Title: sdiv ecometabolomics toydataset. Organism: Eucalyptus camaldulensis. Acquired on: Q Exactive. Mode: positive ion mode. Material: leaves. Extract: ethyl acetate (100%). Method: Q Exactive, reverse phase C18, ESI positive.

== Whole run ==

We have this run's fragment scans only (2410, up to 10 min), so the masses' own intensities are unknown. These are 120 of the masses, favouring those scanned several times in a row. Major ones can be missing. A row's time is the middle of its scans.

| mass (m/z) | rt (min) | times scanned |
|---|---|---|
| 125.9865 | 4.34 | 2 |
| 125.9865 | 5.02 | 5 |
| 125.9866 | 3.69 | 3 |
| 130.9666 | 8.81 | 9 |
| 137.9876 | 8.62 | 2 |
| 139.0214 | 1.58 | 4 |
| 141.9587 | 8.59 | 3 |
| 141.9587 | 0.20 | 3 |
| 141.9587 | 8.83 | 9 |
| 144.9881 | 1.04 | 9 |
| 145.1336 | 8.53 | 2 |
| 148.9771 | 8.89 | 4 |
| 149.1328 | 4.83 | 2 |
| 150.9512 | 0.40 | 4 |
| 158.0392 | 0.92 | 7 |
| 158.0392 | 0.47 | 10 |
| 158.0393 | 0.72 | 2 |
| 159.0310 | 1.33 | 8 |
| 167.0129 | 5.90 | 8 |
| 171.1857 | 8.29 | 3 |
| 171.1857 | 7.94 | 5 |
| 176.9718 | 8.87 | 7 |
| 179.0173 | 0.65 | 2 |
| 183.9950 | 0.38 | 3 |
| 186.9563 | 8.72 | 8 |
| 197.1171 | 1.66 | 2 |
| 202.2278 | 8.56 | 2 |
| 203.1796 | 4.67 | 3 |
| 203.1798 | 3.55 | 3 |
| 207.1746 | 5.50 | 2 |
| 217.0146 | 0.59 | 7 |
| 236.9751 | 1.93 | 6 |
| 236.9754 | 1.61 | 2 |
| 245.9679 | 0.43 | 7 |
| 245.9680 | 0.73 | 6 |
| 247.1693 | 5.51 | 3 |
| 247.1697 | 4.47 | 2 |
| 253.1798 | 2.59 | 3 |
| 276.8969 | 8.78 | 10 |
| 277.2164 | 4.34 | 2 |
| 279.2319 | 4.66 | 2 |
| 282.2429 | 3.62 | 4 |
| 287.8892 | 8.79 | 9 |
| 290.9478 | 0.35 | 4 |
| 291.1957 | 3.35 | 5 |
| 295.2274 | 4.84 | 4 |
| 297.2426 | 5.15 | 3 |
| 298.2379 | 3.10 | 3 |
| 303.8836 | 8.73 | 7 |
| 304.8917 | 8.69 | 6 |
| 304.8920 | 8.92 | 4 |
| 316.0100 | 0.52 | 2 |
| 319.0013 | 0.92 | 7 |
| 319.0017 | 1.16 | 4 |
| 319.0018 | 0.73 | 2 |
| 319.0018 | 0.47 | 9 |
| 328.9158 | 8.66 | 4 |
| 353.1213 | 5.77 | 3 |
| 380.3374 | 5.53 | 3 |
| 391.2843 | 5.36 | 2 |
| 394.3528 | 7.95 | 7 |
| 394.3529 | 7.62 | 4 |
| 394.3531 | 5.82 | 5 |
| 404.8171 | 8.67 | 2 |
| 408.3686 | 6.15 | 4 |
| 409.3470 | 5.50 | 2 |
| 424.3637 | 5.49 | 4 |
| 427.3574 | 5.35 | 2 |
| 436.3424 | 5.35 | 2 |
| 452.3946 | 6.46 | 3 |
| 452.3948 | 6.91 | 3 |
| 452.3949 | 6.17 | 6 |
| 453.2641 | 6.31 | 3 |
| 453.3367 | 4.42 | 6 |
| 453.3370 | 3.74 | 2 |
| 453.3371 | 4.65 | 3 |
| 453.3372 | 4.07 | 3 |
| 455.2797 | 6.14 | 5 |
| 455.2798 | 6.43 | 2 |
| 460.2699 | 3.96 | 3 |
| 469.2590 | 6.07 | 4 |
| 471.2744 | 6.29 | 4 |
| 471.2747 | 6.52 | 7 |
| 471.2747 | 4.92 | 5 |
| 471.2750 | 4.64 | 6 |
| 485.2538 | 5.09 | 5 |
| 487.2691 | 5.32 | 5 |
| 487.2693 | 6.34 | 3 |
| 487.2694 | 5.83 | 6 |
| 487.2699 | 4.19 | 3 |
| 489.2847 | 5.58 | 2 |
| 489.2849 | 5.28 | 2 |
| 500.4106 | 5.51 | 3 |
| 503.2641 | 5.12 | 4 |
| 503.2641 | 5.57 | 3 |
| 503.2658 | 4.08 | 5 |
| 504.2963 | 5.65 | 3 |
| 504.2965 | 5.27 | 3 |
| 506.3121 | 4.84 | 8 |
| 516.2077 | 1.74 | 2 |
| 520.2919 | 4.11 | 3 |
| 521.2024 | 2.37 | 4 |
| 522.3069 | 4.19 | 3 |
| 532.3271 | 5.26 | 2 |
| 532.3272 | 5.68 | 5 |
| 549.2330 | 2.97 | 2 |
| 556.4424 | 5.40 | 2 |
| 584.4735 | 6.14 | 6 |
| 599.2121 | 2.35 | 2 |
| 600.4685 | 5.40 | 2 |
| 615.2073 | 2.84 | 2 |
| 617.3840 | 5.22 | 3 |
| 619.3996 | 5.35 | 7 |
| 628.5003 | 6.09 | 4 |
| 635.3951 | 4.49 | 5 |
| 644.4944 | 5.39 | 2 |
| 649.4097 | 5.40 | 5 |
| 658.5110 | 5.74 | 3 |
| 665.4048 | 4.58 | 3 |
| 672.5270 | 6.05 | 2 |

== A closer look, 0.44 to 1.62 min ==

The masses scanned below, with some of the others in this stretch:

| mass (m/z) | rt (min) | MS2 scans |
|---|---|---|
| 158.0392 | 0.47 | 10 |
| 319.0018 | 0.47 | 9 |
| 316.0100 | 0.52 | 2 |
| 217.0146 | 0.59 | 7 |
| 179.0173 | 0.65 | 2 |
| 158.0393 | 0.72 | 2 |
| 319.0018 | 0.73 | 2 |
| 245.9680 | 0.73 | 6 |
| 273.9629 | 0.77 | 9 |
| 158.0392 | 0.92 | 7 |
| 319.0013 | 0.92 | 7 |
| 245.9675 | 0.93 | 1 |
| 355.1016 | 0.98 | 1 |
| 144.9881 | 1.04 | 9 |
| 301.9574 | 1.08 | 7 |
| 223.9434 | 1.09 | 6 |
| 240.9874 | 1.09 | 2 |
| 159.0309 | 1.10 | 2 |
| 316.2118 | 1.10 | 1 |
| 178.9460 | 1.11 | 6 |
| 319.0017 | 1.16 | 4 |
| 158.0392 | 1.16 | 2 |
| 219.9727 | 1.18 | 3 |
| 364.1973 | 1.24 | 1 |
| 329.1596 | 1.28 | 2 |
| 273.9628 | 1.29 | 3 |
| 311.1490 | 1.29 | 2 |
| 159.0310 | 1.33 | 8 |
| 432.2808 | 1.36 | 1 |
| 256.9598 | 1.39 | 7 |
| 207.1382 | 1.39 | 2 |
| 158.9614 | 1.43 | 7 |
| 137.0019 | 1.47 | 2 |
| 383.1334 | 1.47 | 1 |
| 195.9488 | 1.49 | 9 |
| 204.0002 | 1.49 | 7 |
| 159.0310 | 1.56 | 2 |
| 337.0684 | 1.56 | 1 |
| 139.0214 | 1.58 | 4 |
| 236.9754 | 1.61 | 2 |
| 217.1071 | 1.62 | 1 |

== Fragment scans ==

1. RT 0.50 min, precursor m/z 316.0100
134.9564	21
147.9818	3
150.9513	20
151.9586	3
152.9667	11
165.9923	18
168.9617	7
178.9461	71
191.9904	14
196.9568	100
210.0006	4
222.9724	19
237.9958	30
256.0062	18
Likely inorganic or metal-containing ion.

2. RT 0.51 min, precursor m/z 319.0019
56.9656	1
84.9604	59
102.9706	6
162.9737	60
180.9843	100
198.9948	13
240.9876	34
Likely inorganic or metal-containing ion.

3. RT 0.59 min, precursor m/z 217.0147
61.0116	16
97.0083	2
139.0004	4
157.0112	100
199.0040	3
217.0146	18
Tentative composition C6H10NaO5S+. This spectrum alone may not be enough to confirm it.

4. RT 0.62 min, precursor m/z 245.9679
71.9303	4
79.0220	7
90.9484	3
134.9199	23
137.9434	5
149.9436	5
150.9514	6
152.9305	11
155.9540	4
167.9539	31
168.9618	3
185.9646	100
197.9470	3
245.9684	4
Likely inorganic or metal-containing ion.

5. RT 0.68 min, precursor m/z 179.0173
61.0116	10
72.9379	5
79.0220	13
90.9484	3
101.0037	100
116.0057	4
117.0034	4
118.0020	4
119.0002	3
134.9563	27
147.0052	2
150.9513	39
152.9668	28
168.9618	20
Peaks explained: 101.0037 C2H6NaOS+, 79.0220 C2H7OS+, 61.0116 C2H5S+. Tentative composition C4H12NaO2S2+. Some main peaks are unassigned, so the spectrum may be mixed.

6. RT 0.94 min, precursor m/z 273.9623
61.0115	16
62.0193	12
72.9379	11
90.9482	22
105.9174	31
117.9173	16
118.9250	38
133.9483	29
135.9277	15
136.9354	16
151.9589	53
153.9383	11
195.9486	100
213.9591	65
Likely inorganic or metal-containing ion.

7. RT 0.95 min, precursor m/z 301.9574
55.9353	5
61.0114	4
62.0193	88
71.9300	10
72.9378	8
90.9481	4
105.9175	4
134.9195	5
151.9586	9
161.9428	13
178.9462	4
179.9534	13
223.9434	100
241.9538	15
Likely inorganic or metal-containing ion.

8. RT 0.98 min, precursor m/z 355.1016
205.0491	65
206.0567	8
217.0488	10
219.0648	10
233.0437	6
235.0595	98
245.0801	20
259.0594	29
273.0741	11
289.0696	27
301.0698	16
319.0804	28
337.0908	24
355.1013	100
Precursor loses H2O to 337.0908, 2 H2O to 319.0804, 3 H2O to 301.0698. Tentative formulas, best first: C10H20N4O8P+ 0.77; C15H16N4NaO5+ 0.13. The first would be C10H19N4O8P as [M+H]+. Assuming C10H20N4O8P+: assigned product ions: 235.0595 C6H12N4O4P+, 205.0491 C5H10N4O3P+.

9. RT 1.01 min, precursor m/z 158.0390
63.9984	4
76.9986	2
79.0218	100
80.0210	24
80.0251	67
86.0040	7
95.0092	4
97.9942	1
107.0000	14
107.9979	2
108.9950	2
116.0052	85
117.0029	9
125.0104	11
Tentative composition C4H13O2S2+. The selected precursor is its M+1 isotope peak.

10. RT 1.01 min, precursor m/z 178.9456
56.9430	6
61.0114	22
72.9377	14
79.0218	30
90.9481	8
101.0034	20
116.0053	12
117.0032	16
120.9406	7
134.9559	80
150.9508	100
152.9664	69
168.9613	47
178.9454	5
Likely inorganic or metal-containing ion.

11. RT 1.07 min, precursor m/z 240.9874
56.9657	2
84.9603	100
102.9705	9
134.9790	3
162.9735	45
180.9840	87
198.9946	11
Likely inorganic or metal-containing ion.

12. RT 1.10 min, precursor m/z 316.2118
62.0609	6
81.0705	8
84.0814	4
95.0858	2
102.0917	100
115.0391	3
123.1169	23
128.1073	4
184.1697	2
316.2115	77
Peaks explained: 123.1169 C9H15+, 102.0917 C5H12NO+. Ion C16H30NO5+, likely [M+H]+ of C16H29NO5; structure open. Likely class: Fatty Acyls.
Candidates for C16H29NO5 [M+H]+, with the chance of each:
  COC(=O)CCC(=O)OCCN1C(C)(C)CC(O)CC1(C)C 0.11
  CC1(C)CC(OC(=O)CCCC(=O)O)CC(C)(C)N1CCO (in silico) 0.03
  COC(=O)CCC(=O)OC1CC(C)(C)N(CCO)C(C)(C)C1 (in silico) 0.03
  none of these 0.83

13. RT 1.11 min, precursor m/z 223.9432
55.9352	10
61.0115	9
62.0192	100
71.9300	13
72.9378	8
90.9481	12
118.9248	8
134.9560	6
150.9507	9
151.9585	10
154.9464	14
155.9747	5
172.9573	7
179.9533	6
Likely inorganic or metal-containing ion.

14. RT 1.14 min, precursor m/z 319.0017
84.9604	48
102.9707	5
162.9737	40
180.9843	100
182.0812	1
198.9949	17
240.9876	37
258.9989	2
Likely inorganic or metal-containing ion.

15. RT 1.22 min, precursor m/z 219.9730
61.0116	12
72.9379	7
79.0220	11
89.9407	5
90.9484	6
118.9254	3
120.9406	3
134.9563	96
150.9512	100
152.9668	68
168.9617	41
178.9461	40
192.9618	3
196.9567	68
Likely inorganic or metal-containing ion.

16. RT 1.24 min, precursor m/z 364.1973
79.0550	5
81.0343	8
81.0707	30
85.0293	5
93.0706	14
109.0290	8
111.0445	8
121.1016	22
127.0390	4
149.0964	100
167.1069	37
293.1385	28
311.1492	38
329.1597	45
Fragment formulas: 329.1597 C16H25O7+, 149.0964 C10H13O+. Ion C16H30NO8+, likely [M+NH4]+ of C16H26O8; structure open.
Candidates for C16H26O8 [M+NH4]+, with the chance of each:
  Eucalmaidin a, CC(C)(O)C1CC=C(C(=O)OCC2OC(O)C(O)C(O)C2O)CC1 0.44
  CC(C)(O)C1CC=C(C(=O)OCC(O)C(O)C(O)C(O)C=O)CC1 0.11
  CC1(C)CC(=O)C=C(COCC2OC(O)C(O)C(O)C2O)C1CO 0.05
  none of these 0.40

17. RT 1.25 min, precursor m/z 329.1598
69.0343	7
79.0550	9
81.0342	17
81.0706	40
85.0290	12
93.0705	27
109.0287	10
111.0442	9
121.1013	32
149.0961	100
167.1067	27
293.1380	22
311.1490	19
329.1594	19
Appears at about the same time as scan 16, and the two masses fit one molecule, C16H26O8, as [M+NH4]+ there and [M+H-H2O]+ here. The ion is then C16H25O7+.

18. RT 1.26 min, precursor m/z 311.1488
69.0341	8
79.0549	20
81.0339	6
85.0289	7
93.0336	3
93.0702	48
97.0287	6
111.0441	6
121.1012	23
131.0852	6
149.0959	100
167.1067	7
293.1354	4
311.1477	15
Elutes with scan 16, and the two masses fit one molecule, C16H26O8, as [M+NH4]+ there and [M+H-2H2O]+ here. So this ion is probably C16H23O6+.

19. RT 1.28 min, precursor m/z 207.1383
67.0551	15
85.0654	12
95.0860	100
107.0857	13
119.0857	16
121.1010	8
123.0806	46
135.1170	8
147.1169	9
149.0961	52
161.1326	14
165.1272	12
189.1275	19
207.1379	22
Ion formula C13H19O2+; adduct and structure open.

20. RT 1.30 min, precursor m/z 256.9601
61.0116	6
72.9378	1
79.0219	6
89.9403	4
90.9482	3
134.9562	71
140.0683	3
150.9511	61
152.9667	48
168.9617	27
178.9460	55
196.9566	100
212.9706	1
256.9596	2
Likely inorganic or metal-containing ion.

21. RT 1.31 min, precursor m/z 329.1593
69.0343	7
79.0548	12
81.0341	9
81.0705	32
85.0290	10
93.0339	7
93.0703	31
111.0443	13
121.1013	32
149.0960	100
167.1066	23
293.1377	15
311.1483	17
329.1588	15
Comes out with scan 16, and together they fit one molecule, C16H26O8, as [M+NH4]+ there and [M+H-H2O]+ here. So this ion is probably C16H25O7+.

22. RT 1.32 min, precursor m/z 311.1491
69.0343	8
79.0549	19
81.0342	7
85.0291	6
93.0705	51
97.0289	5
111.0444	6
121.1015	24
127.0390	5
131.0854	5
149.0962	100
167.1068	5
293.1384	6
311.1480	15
Comes out with scan 16, and together they fit one molecule, C16H26O8, as [M+NH4]+ there and [M+H-2H2O]+ here. That would make the ion C16H23O6+.

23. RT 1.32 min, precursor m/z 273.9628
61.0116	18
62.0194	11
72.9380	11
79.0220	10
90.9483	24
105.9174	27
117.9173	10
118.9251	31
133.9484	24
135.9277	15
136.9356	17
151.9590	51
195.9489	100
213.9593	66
Likely inorganic or metal-containing ion.

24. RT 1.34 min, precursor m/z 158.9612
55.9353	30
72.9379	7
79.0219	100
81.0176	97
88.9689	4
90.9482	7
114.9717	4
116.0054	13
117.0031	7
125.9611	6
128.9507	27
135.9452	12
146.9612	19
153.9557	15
Likely inorganic or metal-containing ion.

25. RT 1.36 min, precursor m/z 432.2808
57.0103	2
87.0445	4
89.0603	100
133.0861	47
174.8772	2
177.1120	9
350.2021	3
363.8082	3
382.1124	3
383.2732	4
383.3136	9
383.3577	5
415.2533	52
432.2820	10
Fragments: 415.2533 C18H39O10+, 177.1120 C8H17O4+, 133.0861 C6H13O3+, 89.0603 C4H9O2+, 87.0445 C4H7O2+. Likely Nonaethylene glycol, OCCOCCOCCOCCOCCOCCOCCOCCOCCO (C18H38O10, [M+NH4]+).
Candidates for C18H38O10 [M+NH4]+, with the chance of each:
  Nonaethylene glycol, OCCOCCOCCOCCOCCOCCOCCOCCOCCO 0.86
  none of these 0.14

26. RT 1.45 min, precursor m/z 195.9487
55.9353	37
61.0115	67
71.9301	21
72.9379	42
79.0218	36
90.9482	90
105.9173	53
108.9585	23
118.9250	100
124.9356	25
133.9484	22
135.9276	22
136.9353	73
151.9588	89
Likely inorganic or metal-containing ion.

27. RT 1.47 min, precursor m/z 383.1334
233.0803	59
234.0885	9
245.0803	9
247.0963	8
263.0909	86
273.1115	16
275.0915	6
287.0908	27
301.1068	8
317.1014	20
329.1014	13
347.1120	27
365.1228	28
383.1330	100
Assigned ions: 365.1228 C18H21O8+, 263.0909 C14H15O5+, 233.0803 C13H13O4+. Ion C18H23O9+, likely [M+H]+ of C18H22O9; structure open.
Candidates for C18H22O9 [M+H]+, with the chance of each:
  CC(C)c1cc(=O)c2c(O)cc(O)c(C3OC(CO)C(O)C(O)C3O)c2o1 0.10
  none of these 0.90

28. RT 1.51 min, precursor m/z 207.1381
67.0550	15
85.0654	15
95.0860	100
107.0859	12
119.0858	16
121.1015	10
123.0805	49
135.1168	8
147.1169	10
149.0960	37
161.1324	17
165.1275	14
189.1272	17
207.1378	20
Assigned product ions: 189.1272 C13H17O+, 161.1324 C12H17+, 149.0960 C10H13O+, 123.0805 C8H11O+, 119.0858 C9H11+, 95.0860 C7H11+. Ion formula C13H19O2+; adduct and structure open.
Candidates for C13H18O2 [M+H]+, with the chance of each:
  4-Oxo-b-ionone, CC(=O)C=CC1=C(C)C(=O)CCC1(C)C 0.08
  3,5,5-trimethyl-4-[(E)-3-oxobut-1-enyl]cyclohex-2-en-1-one, CC(=O)C=CC1C(C)=CC(=O)CC1(C)C 0.05
  none of these 0.87

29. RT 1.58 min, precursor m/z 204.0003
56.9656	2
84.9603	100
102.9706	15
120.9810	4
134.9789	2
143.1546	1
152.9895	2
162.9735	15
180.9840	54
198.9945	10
Likely inorganic or metal-containing ion.

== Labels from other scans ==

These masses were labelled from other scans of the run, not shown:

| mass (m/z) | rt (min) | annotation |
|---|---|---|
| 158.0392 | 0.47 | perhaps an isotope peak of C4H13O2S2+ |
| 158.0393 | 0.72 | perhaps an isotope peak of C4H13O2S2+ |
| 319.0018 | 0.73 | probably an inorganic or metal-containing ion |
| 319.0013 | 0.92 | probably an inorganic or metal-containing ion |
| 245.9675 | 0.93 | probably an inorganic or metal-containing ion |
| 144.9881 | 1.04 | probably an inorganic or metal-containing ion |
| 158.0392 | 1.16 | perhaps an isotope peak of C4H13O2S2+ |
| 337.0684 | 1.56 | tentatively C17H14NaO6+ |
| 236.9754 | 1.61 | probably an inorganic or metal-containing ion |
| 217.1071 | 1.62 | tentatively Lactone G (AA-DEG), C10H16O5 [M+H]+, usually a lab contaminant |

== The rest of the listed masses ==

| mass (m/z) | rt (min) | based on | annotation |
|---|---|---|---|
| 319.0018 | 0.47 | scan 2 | probably an inorganic or metal-containing ion |
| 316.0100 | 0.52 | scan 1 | probably an inorganic or metal-containing ion |
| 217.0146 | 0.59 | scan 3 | tentatively C6H10NaO5S+ |
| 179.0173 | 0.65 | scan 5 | tentatively C4H12NaO2S2+ (the spectrum may be mixed) |
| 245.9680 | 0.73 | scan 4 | probably an inorganic or metal-containing ion |
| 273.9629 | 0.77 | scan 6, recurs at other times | probably an inorganic or metal-containing ion (perhaps background, or a peak's tail) |
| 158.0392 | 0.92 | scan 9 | perhaps an isotope peak of C4H13O2S2+ |
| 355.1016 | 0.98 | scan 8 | unknown |
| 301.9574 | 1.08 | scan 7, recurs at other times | probably an inorganic or metal-containing ion (perhaps background, or a peak's tail) |
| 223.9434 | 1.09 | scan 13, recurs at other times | probably an inorganic or metal-containing ion (perhaps background, or a peak's tail) |
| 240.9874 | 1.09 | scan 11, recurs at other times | probably an inorganic or metal-containing ion (perhaps background, or a peak's tail) |
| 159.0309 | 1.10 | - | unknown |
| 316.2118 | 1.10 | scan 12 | probably C16H29NO5 [M+H]+ |
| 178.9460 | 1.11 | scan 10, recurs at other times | probably an inorganic or metal-containing ion (perhaps background, or a peak's tail) |
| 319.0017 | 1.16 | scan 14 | probably an inorganic or metal-containing ion |
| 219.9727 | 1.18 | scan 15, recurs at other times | probably an inorganic or metal-containing ion (perhaps background, or a peak's tail) |
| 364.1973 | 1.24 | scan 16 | probably C16H26O8 [M+NH4]+ |
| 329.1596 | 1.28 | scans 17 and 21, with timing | probably [M+H-H2O]+ of the molecule that gives 364.1973 (C16H26O8) |
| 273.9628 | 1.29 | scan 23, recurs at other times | probably an inorganic or metal-containing ion (perhaps background, or a peak's tail) |
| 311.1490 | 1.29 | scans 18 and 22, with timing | probably [M+H-2H2O]+ of the molecule that gives 364.1973 (C16H26O8) |
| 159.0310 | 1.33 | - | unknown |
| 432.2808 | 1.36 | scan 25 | likely Nonaethylene glycol, C18H38O10 [M+NH4]+, usually a lab contaminant |
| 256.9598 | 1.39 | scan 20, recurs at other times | probably an inorganic or metal-containing ion (perhaps background, or a peak's tail) |
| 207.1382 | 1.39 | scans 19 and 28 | C13H19O2+ |
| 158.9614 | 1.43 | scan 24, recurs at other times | probably an inorganic or metal-containing ion (perhaps background, or a peak's tail) |
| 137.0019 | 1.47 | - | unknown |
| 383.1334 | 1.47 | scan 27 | probably C18H22O9 [M+H]+ |
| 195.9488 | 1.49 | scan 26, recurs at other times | probably an inorganic or metal-containing ion (perhaps background, or a peak's tail) |
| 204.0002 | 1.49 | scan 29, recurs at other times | probably an inorganic or metal-containing ion (perhaps background, or a peak's tail) |
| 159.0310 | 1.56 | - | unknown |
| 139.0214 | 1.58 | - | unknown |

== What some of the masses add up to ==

- At 1.24 min, 3 masses probably come from one molecule, C16H26O8: 364.1973 [M+NH4]+, 329.1596 [M+H-H2O]+ and 311.1490 [M+H-2H2O]+.